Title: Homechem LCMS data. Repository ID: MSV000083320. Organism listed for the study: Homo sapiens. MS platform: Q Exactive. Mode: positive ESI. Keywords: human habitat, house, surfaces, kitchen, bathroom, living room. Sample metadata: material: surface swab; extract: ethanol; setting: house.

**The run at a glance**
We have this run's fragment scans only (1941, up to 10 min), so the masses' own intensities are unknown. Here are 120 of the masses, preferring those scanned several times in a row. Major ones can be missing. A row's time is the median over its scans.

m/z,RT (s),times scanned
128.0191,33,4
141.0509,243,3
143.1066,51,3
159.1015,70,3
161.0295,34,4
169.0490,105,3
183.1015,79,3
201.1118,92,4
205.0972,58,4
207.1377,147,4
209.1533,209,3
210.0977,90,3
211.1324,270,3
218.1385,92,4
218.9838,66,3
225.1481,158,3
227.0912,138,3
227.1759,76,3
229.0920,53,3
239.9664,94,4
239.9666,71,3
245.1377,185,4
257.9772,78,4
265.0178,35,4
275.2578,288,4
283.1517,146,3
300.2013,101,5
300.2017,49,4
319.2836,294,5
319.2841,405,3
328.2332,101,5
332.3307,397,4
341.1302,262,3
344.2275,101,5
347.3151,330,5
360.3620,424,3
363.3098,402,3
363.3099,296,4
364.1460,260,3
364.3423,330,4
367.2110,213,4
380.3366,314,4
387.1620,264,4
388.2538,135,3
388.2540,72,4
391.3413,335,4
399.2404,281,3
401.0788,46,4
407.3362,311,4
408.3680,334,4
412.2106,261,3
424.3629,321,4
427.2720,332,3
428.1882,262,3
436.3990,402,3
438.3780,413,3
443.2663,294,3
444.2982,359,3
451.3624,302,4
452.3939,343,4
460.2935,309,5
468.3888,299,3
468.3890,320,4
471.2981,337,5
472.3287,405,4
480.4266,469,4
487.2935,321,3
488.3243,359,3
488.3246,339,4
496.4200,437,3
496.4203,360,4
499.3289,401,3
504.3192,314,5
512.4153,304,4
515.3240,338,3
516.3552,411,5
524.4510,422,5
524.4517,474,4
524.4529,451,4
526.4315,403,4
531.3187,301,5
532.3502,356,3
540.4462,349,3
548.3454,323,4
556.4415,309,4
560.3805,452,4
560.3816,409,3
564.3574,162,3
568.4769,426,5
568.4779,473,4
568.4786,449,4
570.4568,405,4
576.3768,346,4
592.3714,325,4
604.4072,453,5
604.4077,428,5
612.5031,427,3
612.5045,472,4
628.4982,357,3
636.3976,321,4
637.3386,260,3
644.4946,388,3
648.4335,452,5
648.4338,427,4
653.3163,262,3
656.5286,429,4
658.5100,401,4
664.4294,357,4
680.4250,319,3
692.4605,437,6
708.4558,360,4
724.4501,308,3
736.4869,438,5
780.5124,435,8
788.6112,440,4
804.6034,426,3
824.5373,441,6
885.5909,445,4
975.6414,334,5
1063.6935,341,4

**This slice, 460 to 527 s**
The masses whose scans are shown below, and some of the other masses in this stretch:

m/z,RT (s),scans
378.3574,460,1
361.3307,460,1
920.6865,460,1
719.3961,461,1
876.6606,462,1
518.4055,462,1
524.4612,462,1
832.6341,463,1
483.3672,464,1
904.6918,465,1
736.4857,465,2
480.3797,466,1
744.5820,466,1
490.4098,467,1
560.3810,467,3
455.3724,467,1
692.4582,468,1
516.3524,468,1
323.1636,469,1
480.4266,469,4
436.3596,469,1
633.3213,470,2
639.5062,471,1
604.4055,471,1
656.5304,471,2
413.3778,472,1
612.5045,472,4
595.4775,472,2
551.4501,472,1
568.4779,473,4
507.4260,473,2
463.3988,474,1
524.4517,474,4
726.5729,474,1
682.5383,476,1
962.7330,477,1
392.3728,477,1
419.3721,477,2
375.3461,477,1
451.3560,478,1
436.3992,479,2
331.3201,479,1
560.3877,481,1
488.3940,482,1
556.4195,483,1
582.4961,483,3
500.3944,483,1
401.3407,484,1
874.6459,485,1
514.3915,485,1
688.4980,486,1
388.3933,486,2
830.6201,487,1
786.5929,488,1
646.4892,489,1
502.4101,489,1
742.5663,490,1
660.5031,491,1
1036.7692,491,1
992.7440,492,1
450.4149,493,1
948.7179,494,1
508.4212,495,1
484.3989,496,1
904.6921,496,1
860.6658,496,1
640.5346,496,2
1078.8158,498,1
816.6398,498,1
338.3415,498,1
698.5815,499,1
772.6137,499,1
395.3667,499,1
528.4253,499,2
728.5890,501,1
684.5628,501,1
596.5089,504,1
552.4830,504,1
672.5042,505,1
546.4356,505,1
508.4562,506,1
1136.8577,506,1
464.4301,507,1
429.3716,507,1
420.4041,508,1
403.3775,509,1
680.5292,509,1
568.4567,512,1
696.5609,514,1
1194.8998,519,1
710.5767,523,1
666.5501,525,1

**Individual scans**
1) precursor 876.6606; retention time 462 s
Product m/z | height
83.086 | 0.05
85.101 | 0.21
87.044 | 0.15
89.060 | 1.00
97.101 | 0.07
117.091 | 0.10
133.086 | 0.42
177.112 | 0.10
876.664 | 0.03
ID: Likely formula C44H90O15 ([M+NH4]+, ion C44H94NO15+). Class: Organooxygen compounds.
Fragment ions: 83.086 = C6H11+; 85.101 = C6H13+; 87.044 = C4H7O2+; 89.060 = C4H9O2+; 97.101 = C7H13+; 117.091 = C6H13O2+; 177.112 = C8H17O4+; 876.664 = precursor
Possible structures for C44H90O15 [M+NH4]+ (probability): 0.43 CCCCCCCCCCCCCCCCOCCOCCOCCOCCOCCOCCOCCOCCOCCOCCOCCOCCOCCOCCO; 0.57 something else

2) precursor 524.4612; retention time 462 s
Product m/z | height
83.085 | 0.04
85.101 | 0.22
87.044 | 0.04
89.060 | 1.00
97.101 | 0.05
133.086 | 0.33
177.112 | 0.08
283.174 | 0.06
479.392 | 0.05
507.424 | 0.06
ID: Fragments with one fitting formula: 97.101 C7H13+, 89.060 C4H9O2+, 85.101 C6H13+. Often a marker: 89.060 (polyethylene glycol unit); isomers are possible.

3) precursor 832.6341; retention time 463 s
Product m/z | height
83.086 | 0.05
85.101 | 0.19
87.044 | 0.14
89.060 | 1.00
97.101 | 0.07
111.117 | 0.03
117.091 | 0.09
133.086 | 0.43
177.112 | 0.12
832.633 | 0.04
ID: [M+NH4]+ of C42H86O14; a weak lead is CCCCCCCCCCCCCCCCOCCOCCOCCOCCOCCOCCOCCOCCOCCOCCOCCOCCOCCO or something close to it.
Fragment ions: 83.086 = C6H11+; 85.101 = C6H13+; 87.044 = C4H7O2+; 89.060 = C4H9O2+; 97.101 = C7H13+; 117.091 = C6H13O2+; 177.112 = C8H17O4+; 832.633 = precursor

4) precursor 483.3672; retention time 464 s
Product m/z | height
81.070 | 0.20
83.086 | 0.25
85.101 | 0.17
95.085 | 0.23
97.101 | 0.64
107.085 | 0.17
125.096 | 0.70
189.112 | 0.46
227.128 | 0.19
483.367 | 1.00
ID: Ion formula probably C28H51O6+. Another ion of the same compound would help confirm this.
Fragment ions: 81.070 = C6H9+; 83.086 = C6H11+; 85.101 = C6H13+; 95.085 = C7H11+; 97.101 = C7H13+; 107.085 = C8H11+; 125.096 = C8H13O+; 189.112 = C9H17O4+; 227.128 = C12H19O4+; 483.367 = precursor

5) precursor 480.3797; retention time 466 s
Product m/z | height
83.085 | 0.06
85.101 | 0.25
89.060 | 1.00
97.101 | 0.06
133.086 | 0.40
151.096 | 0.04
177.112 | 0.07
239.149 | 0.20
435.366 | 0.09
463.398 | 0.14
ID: Fragments with one fitting formula: 97.101 C7H13+, 89.060 C4H9O2+, 85.101 C6H13+, 83.085 C6H11+. Often a marker: 89.060 (polyethylene glycol unit); isomers are possible. Ranked ion formulas (unconfirmed): C25H55NO5P+, score 0.08.

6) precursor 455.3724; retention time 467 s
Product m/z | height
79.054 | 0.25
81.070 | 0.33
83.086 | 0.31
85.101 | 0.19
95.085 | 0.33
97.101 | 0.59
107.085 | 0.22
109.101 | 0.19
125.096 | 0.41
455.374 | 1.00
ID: Composition C27H51O5+; not identified further. Another ion of the same compound would help confirm this.
Fragment ions: 79.054 = C6H7+; 81.070 = C6H9+; 83.086 = C6H11+; 85.101 = C6H13+; 95.085 = C7H11+; 97.101 = C7H13+; 107.085 = C8H11+; 109.101 = C8H13+; 125.096 = C8H13O+; 455.374 = precursor

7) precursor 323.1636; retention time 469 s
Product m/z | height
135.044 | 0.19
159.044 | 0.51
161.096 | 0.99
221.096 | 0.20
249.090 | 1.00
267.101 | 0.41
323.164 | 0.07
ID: Ion formula probably C21H23O3+.
Fragment ions: 135.044 = C8H7O2+; 159.044 = C10H7O2+; 161.096 = C11H13O+; 221.096 = C16H13O+; 249.090 = C17H13O2+ (loss of C4H10O); 267.101 = C17H15O3+ (loss of C4H8); 323.164 = precursor

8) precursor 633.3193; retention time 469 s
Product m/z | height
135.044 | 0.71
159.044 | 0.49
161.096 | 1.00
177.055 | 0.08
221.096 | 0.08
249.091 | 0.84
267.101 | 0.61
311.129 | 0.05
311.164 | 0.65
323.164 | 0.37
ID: Ranked ion formulas (unconfirmed): C41H45O6+, score 0.45.

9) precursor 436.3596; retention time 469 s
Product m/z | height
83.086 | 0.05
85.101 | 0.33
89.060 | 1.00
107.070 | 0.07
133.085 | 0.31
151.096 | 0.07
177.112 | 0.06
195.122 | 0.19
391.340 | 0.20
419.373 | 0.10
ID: Fragments with one fitting formula: 151.096 C6H15O4+, 107.070 C4H11O3+, 89.060 C4H9O2+, 85.101 C6H13+, 83.086 C6H11+. Often a marker: 89.060 (polyethylene glycol unit); isomers are possible.

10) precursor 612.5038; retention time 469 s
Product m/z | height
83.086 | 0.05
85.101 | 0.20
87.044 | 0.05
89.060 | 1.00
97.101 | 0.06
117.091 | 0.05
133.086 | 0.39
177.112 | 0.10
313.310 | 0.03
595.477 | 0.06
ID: [M+NH4]+ of C32H66O9; a weak lead is CCCCCCCCCCCCCCCCOCCOCCOCCOCCOCCOCCOCCOCCO or something close to it. Class: Organooxygen compounds.
Fragment ions: 83.086 = C6H11+; 85.101 = C6H13+; 87.044 = C4H7O2+; 97.101 = C7H13+; 117.091 = C6H13O2+; 595.477 = C32H67O9+ (loss of NH3)

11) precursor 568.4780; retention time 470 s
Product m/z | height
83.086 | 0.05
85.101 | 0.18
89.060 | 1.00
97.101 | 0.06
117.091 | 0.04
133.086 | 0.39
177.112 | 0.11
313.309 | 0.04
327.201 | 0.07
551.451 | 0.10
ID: [M+NH4]+ of C30H62O8; a weak lead is CCCCCCCCCCCCCCCCOCCOCCOCCOCCOCCOCCOCCO or something close to it. Class: Organooxygen compounds.
Fragment ions: 83.086 = C6H11+; 85.101 = C6H13+; 97.101 = C7H13+; 117.091 = C6H13O2+; 327.201 = C14H31O8+; 551.451 = C30H63O8+ (loss of NH3)

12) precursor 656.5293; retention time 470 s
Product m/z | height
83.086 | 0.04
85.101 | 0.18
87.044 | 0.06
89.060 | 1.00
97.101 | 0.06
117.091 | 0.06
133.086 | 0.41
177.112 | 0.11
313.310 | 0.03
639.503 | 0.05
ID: Composition C34H74NO10+; not identified further. Class: Organooxygen compounds.
Fragment ions: 83.086 = C6H11+; 85.101 = C6H13+; 87.044 = C4H7O2+; 97.101 = C7H13+; 117.091 = C6H13O2+; 639.503 = C34H71O10+ (loss of NH3)

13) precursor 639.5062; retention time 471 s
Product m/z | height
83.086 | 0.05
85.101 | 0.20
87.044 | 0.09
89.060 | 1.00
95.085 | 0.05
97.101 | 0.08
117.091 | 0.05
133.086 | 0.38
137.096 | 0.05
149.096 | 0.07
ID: [M+H]+ of C34H70O10; a weak lead is CCCCCCCCCCCCCCCCOCCOCCOCCOCCOCCOCCOCCOCCOCCO or something close to it. Class: Organooxygen compounds.
Fragment ions: 83.086 = C6H11+; 85.101 = C6H13+; 87.044 = C4H7O2+; 95.085 = C7H11+; 97.101 = C7H13+; 117.091 = C6H13O2+; 137.096 = C9H13O+; 149.096 = C10H13O+

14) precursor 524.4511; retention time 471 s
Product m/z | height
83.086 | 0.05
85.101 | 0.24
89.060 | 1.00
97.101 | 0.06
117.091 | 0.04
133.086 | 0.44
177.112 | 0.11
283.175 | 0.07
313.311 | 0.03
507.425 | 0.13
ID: [M+NH4]+ of C28H58O7; a weak lead is CCCCCCCCCCCCCCCCOCCOCCOCCOCCOCCOCCO or something close to it.
Fragment ions: 83.086 = C6H11+; 85.101 = C6H13+; 97.101 = C7H13+; 117.091 = C6H13O2+; 283.175 = C12H27O7+; 507.425 = C28H59O7+ (loss of NH3)

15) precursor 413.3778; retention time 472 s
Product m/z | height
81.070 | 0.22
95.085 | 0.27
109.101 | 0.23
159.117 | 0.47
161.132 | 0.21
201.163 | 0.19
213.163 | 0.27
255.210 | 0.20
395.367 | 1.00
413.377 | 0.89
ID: Composition C29H49O+; not identified further. Class: Steroids and steroid derivatives.
Fragment ions: 81.070 = C6H9+; 95.085 = C7H11+; 109.101 = C8H13+; 159.117 = C12H15+; 161.132 = C12H17+; 201.163 = C15H21+; 213.163 = C16H21+; 255.210 = C19H27+; 395.367 = C29H47+ (loss of H2O); 413.377 = precursor

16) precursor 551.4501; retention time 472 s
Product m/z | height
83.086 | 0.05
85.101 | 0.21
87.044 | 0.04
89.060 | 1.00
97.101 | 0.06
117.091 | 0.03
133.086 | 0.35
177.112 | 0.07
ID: Appears at about the same time as scan 11, and the two masses fit one molecule, C30H62O8, as [M+NH4]+ there and [M+H]+ here. So this ion is probably C30H63O8+.
Fragment ions: 83.086 = C6H11+; 85.101 = C6H13+; 97.101 = C7H13+

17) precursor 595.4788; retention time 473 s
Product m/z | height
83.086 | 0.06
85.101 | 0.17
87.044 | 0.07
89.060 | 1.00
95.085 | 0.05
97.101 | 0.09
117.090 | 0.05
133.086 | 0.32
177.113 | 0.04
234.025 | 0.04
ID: Appears at about the same time as scan 10, and together they fit one molecule, C32H66O9, as [M+NH4]+ there and [M+H]+ here. So this ion is probably C32H67O9+.
Fragment ions: 83.086 = C6H11+; 85.101 = C6H13+; 87.044 = C4H7O2+; 95.085 = C7H11+; 97.101 = C7H13+; 117.090 = C6H13O2+

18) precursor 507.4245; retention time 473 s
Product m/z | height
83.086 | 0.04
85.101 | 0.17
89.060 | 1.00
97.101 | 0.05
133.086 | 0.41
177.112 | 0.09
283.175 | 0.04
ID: Comes out with scan 14, and together they fit one molecule, C28H58O7, as [M+NH4]+ there and [M+H]+ here. The ion is then C28H59O7+.
Fragment ions: 83.086 = C6H11+; 85.101 = C6H13+; 97.101 = C7H13+; 283.175 = C12H27O7+

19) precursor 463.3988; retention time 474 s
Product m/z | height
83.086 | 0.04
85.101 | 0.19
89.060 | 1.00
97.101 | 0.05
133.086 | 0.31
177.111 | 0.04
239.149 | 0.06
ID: Composition C26H55O6+; not identified further.
Fragment ions: 85.101 = C6H13+; 97.101 = C7H13+; 239.149 = C10H23O6+

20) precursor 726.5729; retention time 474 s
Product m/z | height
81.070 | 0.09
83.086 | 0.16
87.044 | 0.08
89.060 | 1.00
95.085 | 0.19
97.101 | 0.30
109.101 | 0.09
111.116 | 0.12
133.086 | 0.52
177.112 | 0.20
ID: [M+NH4]+ of C38H76O11; a weak lead is CCCCCCCCC=CCCCCCCCCOCCOCCOCCOCCOCCOCCOCCOCCOCCOCCO or something close to it.
Fragment ions: 81.070 = C6H9+; 83.086 = C6H11+; 87.044 = C4H7O2+; 95.085 = C7H11+; 97.101 = C7H13+; 109.101 = C8H13+; 111.116 = C8H15+

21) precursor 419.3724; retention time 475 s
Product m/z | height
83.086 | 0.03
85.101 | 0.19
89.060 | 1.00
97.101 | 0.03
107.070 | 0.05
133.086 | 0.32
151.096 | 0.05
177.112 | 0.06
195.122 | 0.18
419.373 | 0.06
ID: Composition C24H51O5+; not identified further. Class: Organooxygen compounds.
Fragment ions: 85.101 = C6H13+; 107.070 = C4H11O3+; 151.096 = C6H15O4+; 195.122 = C8H19O5+; 419.373 = precursor

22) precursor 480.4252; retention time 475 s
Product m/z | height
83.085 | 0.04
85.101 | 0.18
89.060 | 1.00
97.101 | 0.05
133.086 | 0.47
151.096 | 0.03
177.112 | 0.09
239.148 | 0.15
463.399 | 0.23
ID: [M+NH4]+ of C26H54O6; a weak lead is 2-[2-[2-[2-(2-hexadecoxyethoxy)ethoxy]ethoxy]ethoxy]ethanol, CCCCCCCCCCCCCCCCOCCOCCOCCOCCOCCO or something close to it.
Fragment ions: 83.085 = C6H11+; 85.101 = C6H13+; 97.101 = C7H13+; 239.148 = C10H23O6+; 463.399 = C26H55O6+ (loss of NH3)

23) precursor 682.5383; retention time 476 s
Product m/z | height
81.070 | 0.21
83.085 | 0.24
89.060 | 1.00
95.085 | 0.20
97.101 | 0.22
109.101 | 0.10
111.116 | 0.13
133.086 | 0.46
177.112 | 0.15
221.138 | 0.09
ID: Fragments with one fitting formula: 111.116 C8H15+, 109.101 C8H13+, 97.101 C7H13+, 95.085 C7H11+, 89.060 C4H9O2+, 83.085 C6H11+, 81.070 C6H9+. Often a marker: 89.060 (polyethylene glycol unit); isomers are possible.

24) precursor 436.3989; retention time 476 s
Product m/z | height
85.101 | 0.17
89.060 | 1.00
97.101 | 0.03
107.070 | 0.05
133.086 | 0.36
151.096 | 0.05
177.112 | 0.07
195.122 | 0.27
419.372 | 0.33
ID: [M+NH4]+ of C24H50O5; probably 2-[2-[2-(2-hexadecoxyethoxy)ethoxy]ethoxy]ethanol, CCCCCCCCCCCCCCCCOCCOCCOCCOCCO or a near isomer. Class: Organooxygen compounds.
Fragment ions: 85.101 = C6H13+; 107.070 = C4H11O3+; 151.096 = C6H15O4+; 195.122 = C8H19O5+; 419.372 = C24H51O5+ (loss of NH3)

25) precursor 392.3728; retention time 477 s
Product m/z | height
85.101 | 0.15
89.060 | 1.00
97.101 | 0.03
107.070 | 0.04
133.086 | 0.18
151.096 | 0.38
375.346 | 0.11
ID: [M+NH4]+ of C22H46O4; probably 2-[2-(2-hexadecoxyethoxy)ethoxy]ethanol, CCCCCCCCCCCCCCCCOCCOCCOCCO or a near isomer. Class: Organooxygen compounds.
Fragment ions: 85.101 = C6H13+; 151.096 = C6H15O4+; 375.346 = C22H47O4+ (loss of NH3)

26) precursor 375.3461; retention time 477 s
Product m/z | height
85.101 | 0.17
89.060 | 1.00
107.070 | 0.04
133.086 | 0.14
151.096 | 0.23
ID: Appears at about the same time as scan 25, and the two masses fit one molecule, C22H46O4, as [M+NH4]+ there and [M+H]+ here. [M+H]+ of C22H46O4; probably 2-[2-(2-hexadecoxyethoxy)ethoxy]ethanol, CCCCCCCCCCCCCCCCOCCOCCOCCO or a near isomer. Class: Organooxygen compounds.
Fragment ions: 85.101 = C6H13+; 151.096 = C6H15O4+

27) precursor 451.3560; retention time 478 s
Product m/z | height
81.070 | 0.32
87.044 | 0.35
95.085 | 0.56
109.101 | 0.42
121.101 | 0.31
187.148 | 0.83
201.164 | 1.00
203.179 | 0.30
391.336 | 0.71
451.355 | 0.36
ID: Composition C31H47O2+; not identified further. Class: Prenol lipids.
Fragment ions: 81.070 = C6H9+; 87.044 = C4H7O2+; 95.085 = C7H11+; 109.101 = C8H13+; 121.101 = C9H13+; 187.148 = C14H19+; 201.164 = C15H21+; 203.179 = C15H23+; 391.336 = C29H43+ (loss of C2H4O2); 451.355 = precursor

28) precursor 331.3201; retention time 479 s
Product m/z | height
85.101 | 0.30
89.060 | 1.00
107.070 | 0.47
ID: Likely formula C20H42O3 ([M+H]+, ion C20H43O3+).
Fragment ions: 85.101 = C6H13+; 107.070 = C4H11O3+

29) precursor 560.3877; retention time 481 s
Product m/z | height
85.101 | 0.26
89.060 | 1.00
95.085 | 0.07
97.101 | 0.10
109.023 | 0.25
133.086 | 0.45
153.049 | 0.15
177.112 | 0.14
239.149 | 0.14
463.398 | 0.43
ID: Fragments with one fitting formula: 97.101 C7H13+, 95.085 C7H11+, 89.060 C4H9O2+, 85.101 C6H13+. Often a marker: 89.060 (polyethylene glycol unit); isomers are possible.

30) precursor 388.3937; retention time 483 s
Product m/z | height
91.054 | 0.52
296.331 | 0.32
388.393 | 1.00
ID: [M]+ of C27H50N; a weak lead is N-Benzyldimethylstearyl ammonium, CCCCCCCCCCCCCCCCCC[N+](C)(C)Cc1ccccc1 or something close to it. Class: Benzene and substituted derivatives.
Fragment ions: 91.054 = C7H7+; 296.331 = C20H42N+ (loss of C7H8); 388.393 = precursor

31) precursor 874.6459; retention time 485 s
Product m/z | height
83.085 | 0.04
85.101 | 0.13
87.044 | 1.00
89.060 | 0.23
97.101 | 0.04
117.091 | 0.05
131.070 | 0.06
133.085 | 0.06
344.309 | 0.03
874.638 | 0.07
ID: Likely formula C44H88O15 ([M+NH4]+, ion C44H92NO15+). This scan alone may not settle the call.
Fragment ions: 85.101 = C6H13+; 87.044 = C4H7O2+; 89.060 = C4H9O2+; 117.091 = C6H13O2+; 131.070 = C6H11O3+; 874.638 = precursor
Possible structures for C44H88O15 [M+NH4]+ (probability): 0.16 CCCCCCCCCCCCCCCCCC(=O)OCCOCCOCCOCCOCCOCCOCCOCCOCCOCCOCCOCCOCCO (in silico); 0.84 something else

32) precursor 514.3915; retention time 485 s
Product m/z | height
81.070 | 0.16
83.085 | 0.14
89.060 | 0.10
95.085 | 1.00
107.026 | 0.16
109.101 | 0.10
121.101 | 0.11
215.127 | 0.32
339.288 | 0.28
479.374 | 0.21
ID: Ion formula probably C29H56NO4S+.
Fragment ions: 81.070 = C6H9+; 83.085 = C6H11+; 95.085 = C7H11+; 109.101 = C8H13+; 121.101 = C9H13+; 215.127 = C11H19O4+; 339.288 = C21H39O3+

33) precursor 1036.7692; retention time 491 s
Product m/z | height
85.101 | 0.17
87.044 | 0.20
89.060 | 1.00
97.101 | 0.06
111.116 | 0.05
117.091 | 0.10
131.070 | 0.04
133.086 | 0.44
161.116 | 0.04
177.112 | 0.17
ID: Likely formula C52H106O18 ([M+NH4]+, ion C52H110NO18+).
Fragment ions: 85.101 = C6H13+; 87.044 = C4H7O2+; 89.060 = C4H9O2+; 97.101 = C7H13+; 111.116 = C8H15+; 117.091 = C6H13O2+; 131.070 = C6H11O3+; 177.112 = C8H17O4+
Possible structures for C52H106O18 [M+NH4]+ (probability): 0.48 CCCCCCCCCCCCCCCCCCOCCOCCOCCOCCOCCOCCOCCOCCOCCOCCOCCOCCOCCOCCOCCOCCOCCO; 0.52 something else

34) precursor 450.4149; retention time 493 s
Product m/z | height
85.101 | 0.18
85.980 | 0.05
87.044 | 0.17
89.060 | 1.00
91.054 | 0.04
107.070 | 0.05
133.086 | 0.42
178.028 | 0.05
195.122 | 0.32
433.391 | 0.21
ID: Likely formula C25H52O5 ([M+NH4]+, ion C25H56NO5+). Class: Organooxygen compounds. This scan alone may not settle the call.
Fragment ions: 85.101 = C6H13+; 87.044 = C4H7O2+; 91.054 = C7H7+; 107.070 = C4H11O3+; 195.122 = C8H19O5+

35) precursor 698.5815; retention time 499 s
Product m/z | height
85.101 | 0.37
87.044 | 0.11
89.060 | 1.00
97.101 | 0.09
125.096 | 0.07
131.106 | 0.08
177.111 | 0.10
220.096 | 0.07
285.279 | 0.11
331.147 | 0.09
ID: Fragments with one fitting formula: 131.106 C7H15O2+, 125.096 C8H13O+, 97.101 C7H13+, 89.060 C4H9O2+, 87.044 C4H7O2+, 85.101 C6H13+. Often a marker: 89.060 (polyethylene glycol unit); isomers are possible. Ranked ion formulas (unconfirmed): C43H76N3O4+, score 0.16.

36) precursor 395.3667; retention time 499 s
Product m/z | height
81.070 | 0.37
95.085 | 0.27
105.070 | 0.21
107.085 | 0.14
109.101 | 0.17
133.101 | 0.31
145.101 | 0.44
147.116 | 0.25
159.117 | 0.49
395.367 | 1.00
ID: Ion formula probably C29H47+. Class: Steroids and steroid derivatives.
Fragment ions: 81.070 = C6H9+; 95.085 = C7H11+; 105.070 = C8H9+; 107.085 = C8H11+; 109.101 = C8H13+; 145.101 = C11H13+; 147.116 = C11H15+; 159.117 = C12H15+; 395.367 = precursor
Possible structures (probability): 0.19 Ikshusterol, CCC(CCC(C)C1CCC2C3C(O)C=C4CC(O)CCC4(C)C3CCC12C)C(C)C as [M+H-2H2O]+; 0.04 Stigmast-4-ene-3,6-diol, CCC(CCC(C)C1CCC2C3CC(O)C4=CC(O)CCC4(C)C3CCC12C)C(C)C as [M+H-2H2O]+; 0.04 CCC(CCC(C)C1CCC2C3C=CC4=CC=CCC4(C)C3CCC12C)C(C)C as [M+H]+; 0.73 something else

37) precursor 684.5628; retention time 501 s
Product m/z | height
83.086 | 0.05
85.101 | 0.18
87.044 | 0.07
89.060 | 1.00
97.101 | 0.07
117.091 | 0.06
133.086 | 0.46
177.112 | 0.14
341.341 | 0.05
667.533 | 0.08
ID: [M+NH4]+ of C36H74O10; a weak lead is CCCCCCCCCCCCCCCCCCOCCOCCOCCOCCOCCOCCOCCOCCOCCO or something close to it. Class: Organooxygen compounds.
Fragment ions: 83.086 = C6H11+; 85.101 = C6H13+; 87.044 = C4H7O2+; 97.101 = C7H13+; 117.091 = C6H13O2+; 341.341 = C22H45O2+; 667.533 = C36H75O10+ (loss of NH3)

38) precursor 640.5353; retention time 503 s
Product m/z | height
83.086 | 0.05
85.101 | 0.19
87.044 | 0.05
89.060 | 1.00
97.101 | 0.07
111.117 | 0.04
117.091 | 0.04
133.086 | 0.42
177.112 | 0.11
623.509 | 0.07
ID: [M+NH4]+ of C34H70O9; a weak lead is CCCCCCCCCCCCCCCCCCOCCOCCOCCOCCOCCOCCOCCOCCO or something close to it. Class: Organooxygen compounds.
Fragment ions: 83.086 = C6H11+; 85.101 = C6H13+; 87.044 = C4H7O2+; 97.101 = C7H13+; 623.509 = C34H71O9+ (loss of NH3)

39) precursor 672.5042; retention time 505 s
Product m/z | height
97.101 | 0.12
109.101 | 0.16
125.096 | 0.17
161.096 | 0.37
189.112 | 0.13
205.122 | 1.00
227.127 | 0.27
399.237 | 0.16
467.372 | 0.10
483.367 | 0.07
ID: Ion formula probably C37H70NO9+.
Fragment ions: 97.101 = C7H13+; 109.101 = C8H13+; 125.096 = C8H13O+; 161.096 = C11H13O+; 189.112 = C9H17O4+; 205.122 = C13H17O2+; 227.127 = C12H19O4+; 399.237 = C21H35O7+; 467.372 = C28H51O5+; 483.367 = C28H51O6+

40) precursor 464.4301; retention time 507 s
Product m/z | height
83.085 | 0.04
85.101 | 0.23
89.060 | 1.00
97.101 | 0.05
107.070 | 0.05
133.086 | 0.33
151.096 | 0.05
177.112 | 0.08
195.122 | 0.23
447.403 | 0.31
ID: [M+NH4]+ of C26H54O5; a weak lead is 2-[2-[2-(2-octadecoxyethoxy)ethoxy]ethoxy]ethanol, CCCCCCCCCCCCCCCCCCOCCOCCOCCOCCO or something close to it. Class: Organooxygen compounds.
Fragment ions: 85.101 = C6H13+; 97.101 = C7H13+; 107.070 = C4H11O3+; 151.096 = C6H15O4+; 195.122 = C8H19O5+; 447.403 = C26H55O5+ (loss of NH3)

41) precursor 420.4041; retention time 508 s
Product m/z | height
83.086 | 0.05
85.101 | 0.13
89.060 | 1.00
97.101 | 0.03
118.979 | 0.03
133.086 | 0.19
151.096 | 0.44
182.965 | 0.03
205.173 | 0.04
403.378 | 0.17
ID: [M+NH4]+ of C24H50O4; a weak lead is 2-[2-(2-octadecoxyethoxy)ethoxy]ethanol, CCCCCCCCCCCCCCCCCCOCCOCCOCCO or something close to it. Class: Organooxygen compounds.
Fragment ions: 83.086 = C6H11+; 85.101 = C6H13+; 151.096 = C6H15O4+; 403.378 = C24H51O4+ (loss of NH3)

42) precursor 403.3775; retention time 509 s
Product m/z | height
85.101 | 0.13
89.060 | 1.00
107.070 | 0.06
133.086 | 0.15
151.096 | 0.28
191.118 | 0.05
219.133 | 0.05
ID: Comes out with scan 41, and the two masses fit one molecule, C24H50O4, as [M+NH4]+ there and [M+H]+ here. [M+H]+ of C24H50O4; a weak lead is 2-[2-(2-octadecoxyethoxy)ethoxy]ethanol, CCCCCCCCCCCCCCCCCCOCCOCCOCCO or something close to it.
Fragment ions: 85.101 = C6H13+; 107.070 = C4H11O3+; 151.096 = C6H15O4+

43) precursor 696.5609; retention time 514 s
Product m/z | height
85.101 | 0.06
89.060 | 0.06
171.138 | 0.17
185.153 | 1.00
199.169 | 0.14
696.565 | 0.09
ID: Ranked ion formulas (unconfirmed): C37H78NO10+, score 0.84. If right, neutral C37H74O10, [M+NH4]+. If C37H78NO10+: peaks explained: 199.169 C12H23O2+, 185.153 C11H21O2+, 171.138 C10H19O2+, 85.101 C6H13+.

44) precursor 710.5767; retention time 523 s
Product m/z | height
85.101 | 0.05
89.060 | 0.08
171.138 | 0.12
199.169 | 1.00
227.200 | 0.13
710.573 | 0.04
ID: Ion formula probably C38H80NO10+.
Fragment ions: 85.101 = C6H13+; 171.138 = C10H19O2+; 199.169 = C12H23O2+; 227.200 = C14H27O2+; 710.573 = precursor

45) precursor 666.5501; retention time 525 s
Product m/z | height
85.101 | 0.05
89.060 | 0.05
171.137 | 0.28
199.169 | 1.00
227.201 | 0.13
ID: Ranked ion formulas (unconfirmed): C36H76NO9+, score 0.89. If C36H76NO9+: fragment formulas: 227.201 C14H27O2+, 199.169 C12H23O2+, 171.137 C10H19O2+, 85.101 C6H13+.

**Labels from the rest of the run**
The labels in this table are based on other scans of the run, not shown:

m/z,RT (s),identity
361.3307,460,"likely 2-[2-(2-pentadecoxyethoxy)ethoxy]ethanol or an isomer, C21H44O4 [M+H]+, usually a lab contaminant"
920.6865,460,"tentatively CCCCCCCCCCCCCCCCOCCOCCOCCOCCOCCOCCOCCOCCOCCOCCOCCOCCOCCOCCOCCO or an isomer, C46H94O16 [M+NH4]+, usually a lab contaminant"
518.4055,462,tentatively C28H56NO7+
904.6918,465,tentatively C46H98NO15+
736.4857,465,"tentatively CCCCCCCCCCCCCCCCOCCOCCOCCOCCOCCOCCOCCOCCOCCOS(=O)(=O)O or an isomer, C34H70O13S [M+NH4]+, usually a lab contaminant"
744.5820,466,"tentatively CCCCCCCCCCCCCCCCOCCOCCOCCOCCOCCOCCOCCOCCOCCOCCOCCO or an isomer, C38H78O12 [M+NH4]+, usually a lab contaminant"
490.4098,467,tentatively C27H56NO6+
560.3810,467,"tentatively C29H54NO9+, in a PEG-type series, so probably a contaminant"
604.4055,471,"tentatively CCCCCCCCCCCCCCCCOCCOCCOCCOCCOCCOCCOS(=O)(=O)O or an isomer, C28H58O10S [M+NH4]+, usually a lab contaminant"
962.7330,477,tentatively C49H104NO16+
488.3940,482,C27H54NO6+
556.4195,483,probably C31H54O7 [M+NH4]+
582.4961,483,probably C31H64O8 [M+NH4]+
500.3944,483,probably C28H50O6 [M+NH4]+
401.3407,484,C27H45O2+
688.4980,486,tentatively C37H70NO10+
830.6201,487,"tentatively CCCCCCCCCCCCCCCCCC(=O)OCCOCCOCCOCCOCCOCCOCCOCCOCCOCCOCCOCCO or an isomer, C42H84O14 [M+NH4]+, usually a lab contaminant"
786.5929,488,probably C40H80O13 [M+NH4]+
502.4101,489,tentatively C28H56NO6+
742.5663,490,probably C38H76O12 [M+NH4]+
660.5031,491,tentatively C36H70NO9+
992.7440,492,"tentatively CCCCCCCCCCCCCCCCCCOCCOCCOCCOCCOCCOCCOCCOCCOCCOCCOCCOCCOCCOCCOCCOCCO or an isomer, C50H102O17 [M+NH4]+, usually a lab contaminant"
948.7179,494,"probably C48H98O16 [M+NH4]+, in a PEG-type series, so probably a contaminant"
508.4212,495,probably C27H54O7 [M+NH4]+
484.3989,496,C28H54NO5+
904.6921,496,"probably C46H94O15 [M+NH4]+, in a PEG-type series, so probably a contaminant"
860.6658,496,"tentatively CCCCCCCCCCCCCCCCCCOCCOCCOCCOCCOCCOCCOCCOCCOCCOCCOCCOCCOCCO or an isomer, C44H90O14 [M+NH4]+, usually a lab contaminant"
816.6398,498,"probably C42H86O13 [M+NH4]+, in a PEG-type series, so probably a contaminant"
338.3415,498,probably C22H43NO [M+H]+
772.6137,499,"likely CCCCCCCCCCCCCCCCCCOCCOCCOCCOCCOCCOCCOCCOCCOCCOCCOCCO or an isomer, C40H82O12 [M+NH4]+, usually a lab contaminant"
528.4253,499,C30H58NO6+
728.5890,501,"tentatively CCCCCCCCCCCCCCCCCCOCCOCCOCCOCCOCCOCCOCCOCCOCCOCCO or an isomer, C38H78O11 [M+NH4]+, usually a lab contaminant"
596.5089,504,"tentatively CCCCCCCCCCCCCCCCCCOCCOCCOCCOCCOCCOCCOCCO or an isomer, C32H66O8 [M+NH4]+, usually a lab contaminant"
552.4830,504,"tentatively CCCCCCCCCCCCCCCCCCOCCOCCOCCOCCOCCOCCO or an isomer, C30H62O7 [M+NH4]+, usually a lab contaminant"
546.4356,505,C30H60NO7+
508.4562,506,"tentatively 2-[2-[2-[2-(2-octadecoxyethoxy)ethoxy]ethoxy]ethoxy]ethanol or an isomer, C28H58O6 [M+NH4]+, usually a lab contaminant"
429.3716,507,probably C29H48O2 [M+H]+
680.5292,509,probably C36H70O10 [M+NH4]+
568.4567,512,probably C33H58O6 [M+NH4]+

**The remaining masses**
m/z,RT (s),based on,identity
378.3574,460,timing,"probably [M+NH4]+ of the molecule that gives 361.3307 (likely 2-[2-(2-pentadecoxyethoxy)ethoxy]ethanol or an isomer), usually a lab contaminant"
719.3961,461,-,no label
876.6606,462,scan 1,"probably C44H90O15 [M+NH4]+, in a PEG-type series, so probably a contaminant"
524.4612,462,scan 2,no label
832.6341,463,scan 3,"tentatively CCCCCCCCCCCCCCCCOCCOCCOCCOCCOCCOCCOCCOCCOCCOCCOCCOCCOCCO or an isomer, C42H86O14 [M+NH4]+, usually a lab contaminant"
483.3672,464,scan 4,tentatively C28H51O6+
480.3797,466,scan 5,no label
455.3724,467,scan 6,probably C27H51O5+
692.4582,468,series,"likely a PEG-type polymer or detergent, one of a series with steps of C2H4O"
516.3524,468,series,"likely a PEG-type polymer or detergent, one of a series with steps of C2H4O"
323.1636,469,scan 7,tentatively C21H23O3+
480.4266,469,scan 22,"tentatively 2-[2-[2-[2-(2-hexadecoxyethoxy)ethoxy]ethoxy]ethoxy]ethanol or an isomer, C26H54O6 [M+NH4]+, usually a lab contaminant"
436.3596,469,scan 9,no label
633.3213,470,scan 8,no label
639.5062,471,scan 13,"tentatively CCCCCCCCCCCCCCCCOCCOCCOCCOCCOCCOCCOCCOCCOCCO or an isomer, C34H70O10 [M+H]+, usually a lab contaminant"
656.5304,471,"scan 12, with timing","probably [M+NH4]+ of the molecule that gives 639.5062 (tentatively CCCCCCCCCCCCCCCCOCCOCCOCCOCCOCCOCCOCCOCCOCCO or an isomer), usually a lab contaminant"
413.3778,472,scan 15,C29H49O+
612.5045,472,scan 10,"tentatively CCCCCCCCCCCCCCCCOCCOCCOCCOCCOCCOCCOCCOCCO or an isomer, C32H66O9 [M+NH4]+, usually a lab contaminant"
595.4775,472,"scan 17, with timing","probably [M+H]+ of the molecule that gives 612.5045 (tentatively CCCCCCCCCCCCCCCCOCCOCCOCCOCCOCCOCCOCCOCCO or an isomer), usually a lab contaminant"
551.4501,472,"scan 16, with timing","probably [M+H]+ of the molecule that gives 568.4779 (tentatively CCCCCCCCCCCCCCCCOCCOCCOCCOCCOCCOCCOCCO or an isomer), usually a lab contaminant"
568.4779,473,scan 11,"tentatively CCCCCCCCCCCCCCCCOCCOCCOCCOCCOCCOCCOCCO or an isomer, C30H62O8 [M+NH4]+, usually a lab contaminant"
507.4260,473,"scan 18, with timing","probably [M+H]+ of the molecule that gives 524.4517 (tentatively CCCCCCCCCCCCCCCCOCCOCCOCCOCCOCCOCCO or an isomer), usually a lab contaminant"
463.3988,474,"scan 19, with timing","probably [M+H]+ of the molecule that gives 480.4266 (C26H54O6), usually a lab contaminant"
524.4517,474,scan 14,"tentatively CCCCCCCCCCCCCCCCOCCOCCOCCOCCOCCOCCO or an isomer, C28H58O7 [M+NH4]+, usually a lab contaminant"
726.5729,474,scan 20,"tentatively CCCCCCCCC=CCCCCCCCCOCCOCCOCCOCCOCCOCCOCCOCCOCCOCCO or an isomer, C38H76O11 [M+NH4]+, usually a lab contaminant"
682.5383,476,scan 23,no label
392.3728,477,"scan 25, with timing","probably [M+NH4]+ of the molecule that gives 375.3461 (likely 2-[2-(2-hexadecoxyethoxy)ethoxy]ethanol or an isomer), usually a lab contaminant"
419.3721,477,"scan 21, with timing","probably [M+H]+ of the molecule that gives 436.3992 (C24H50O5), usually a lab contaminant"
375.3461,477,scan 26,"likely 2-[2-(2-hexadecoxyethoxy)ethoxy]ethanol or an isomer, C22H46O4 [M+H]+, usually a lab contaminant"
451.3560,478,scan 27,C31H47O2+
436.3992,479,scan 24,"likely 2-[2-[2-(2-hexadecoxyethoxy)ethoxy]ethoxy]ethanol or an isomer, C24H50O5 [M+NH4]+, usually a lab contaminant"
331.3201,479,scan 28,"probably C20H42O3 [M+H]+, in a PEG-type series, so probably a contaminant"
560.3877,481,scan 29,no label
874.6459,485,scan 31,probably C44H88O15 [M+NH4]+
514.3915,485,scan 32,tentatively C29H56NO4S+
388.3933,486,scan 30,"tentatively N-Benzyldimethylstearyl ammonium or an isomer, C27H50N [M]+, usually a lab contaminant"
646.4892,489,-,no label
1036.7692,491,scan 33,"probably C52H106O18 [M+NH4]+, in a PEG-type series, so probably a contaminant"
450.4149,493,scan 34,probably C25H52O5 [M+NH4]+
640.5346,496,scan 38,"tentatively CCCCCCCCCCCCCCCCCCOCCOCCOCCOCCOCCOCCOCCOCCO or an isomer, C34H70O9 [M+NH4]+, usually a lab contaminant"
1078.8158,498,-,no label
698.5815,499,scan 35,no label
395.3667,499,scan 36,tentatively C29H47+
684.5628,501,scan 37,"tentatively CCCCCCCCCCCCCCCCCCOCCOCCOCCOCCOCCOCCOCCOCCOCCO or an isomer, C36H74O10 [M+NH4]+, usually a lab contaminant"
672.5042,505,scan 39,tentatively C37H70NO9+
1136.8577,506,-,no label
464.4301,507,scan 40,"tentatively 2-[2-[2-(2-octadecoxyethoxy)ethoxy]ethoxy]ethanol or an isomer, C26H54O5 [M+NH4]+, usually a lab contaminant"
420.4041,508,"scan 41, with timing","probably [M+NH4]+ of the molecule that gives 403.3775 (tentatively 2-[2-(2-octadecoxyethoxy)ethoxy]ethanol or an isomer), usually a lab contaminant"
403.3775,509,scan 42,"tentatively 2-[2-(2-octadecoxyethoxy)ethoxy]ethanol or an isomer, C24H50O4 [M+H]+, usually a lab contaminant"
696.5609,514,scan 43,no label
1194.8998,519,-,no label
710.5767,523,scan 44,tentatively C38H80NO10+
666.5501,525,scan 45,no label

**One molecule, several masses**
- At 460 s, 2 masses probably come from one molecule, likely 2-[2-(2-pentadecoxyethoxy)ethoxy]ethanol or an isomer (C21H44O4), usually a lab contaminant: 361.3307 [M+H]+ and 378.3574 [M+NH4]+.
- At 469 s, 2 masses probably come from one molecule, tentatively 2-[2-[2-[2-(2-hexadecoxyethoxy)ethoxy]ethoxy]ethoxy]ethanol or an isomer (C26H54O6), usually a lab contaminant: 480.4266 [M+NH4]+ and 463.3988 [M+H]+.
- At 471 s, 2 masses probably come from one molecule, tentatively CCCCCCCCCCCCCCCCOCCOCCOCCOCCOCCOCCOCCOCCOCCO or an isomer (C34H70O10), usually a lab contaminant: 639.5062 [M+H]+ and 656.5304 [M+NH4]+.
- At 472 s, 2 masses probably come from one molecule, tentatively CCCCCCCCCCCCCCCCOCCOCCOCCOCCOCCOCCOCCOCCO or an isomer (C32H66O9), usually a lab contaminant: 612.5045 [M+NH4]+ and 595.4775 [M+H]+.
- At 473 s, 2 masses probably come from one molecule, tentatively CCCCCCCCCCCCCCCCOCCOCCOCCOCCOCCOCCOCCO or an isomer (C30H62O8), usually a lab contaminant: 568.4779 [M+NH4]+ and 551.4501 [M+H]+.
- At 474 s, 2 masses probably come from one molecule, tentatively CCCCCCCCCCCCCCCCOCCOCCOCCOCCOCCOCCO or an isomer (C28H58O7), usually a lab contaminant: 524.4517 [M+NH4]+ and 507.4260 [M+H]+.
- At 477 s, 2 masses probably come from one molecule, likely 2-[2-(2-hexadecoxyethoxy)ethoxy]ethanol or an isomer (C22H46O4), usually a lab contaminant: 375.3461 [M+H]+ and 392.3728 [M+NH4]+.
- At 479 s, 2 masses probably come from one molecule, likely 2-[2-[2-(2-hexadecoxyethoxy)ethoxy]ethoxy]ethanol or an isomer (C24H50O5), usually a lab contaminant: 436.3992 [M+NH4]+ and 419.3721 [M+H]+.
- At 509 s, 2 masses probably come from one molecule, tentatively 2-[2-(2-octadecoxyethoxy)ethoxy]ethanol or an isomer (C24H50O4), usually a lab contaminant: 403.3775 [M+H]+ and 420.4041 [M+NH4]+.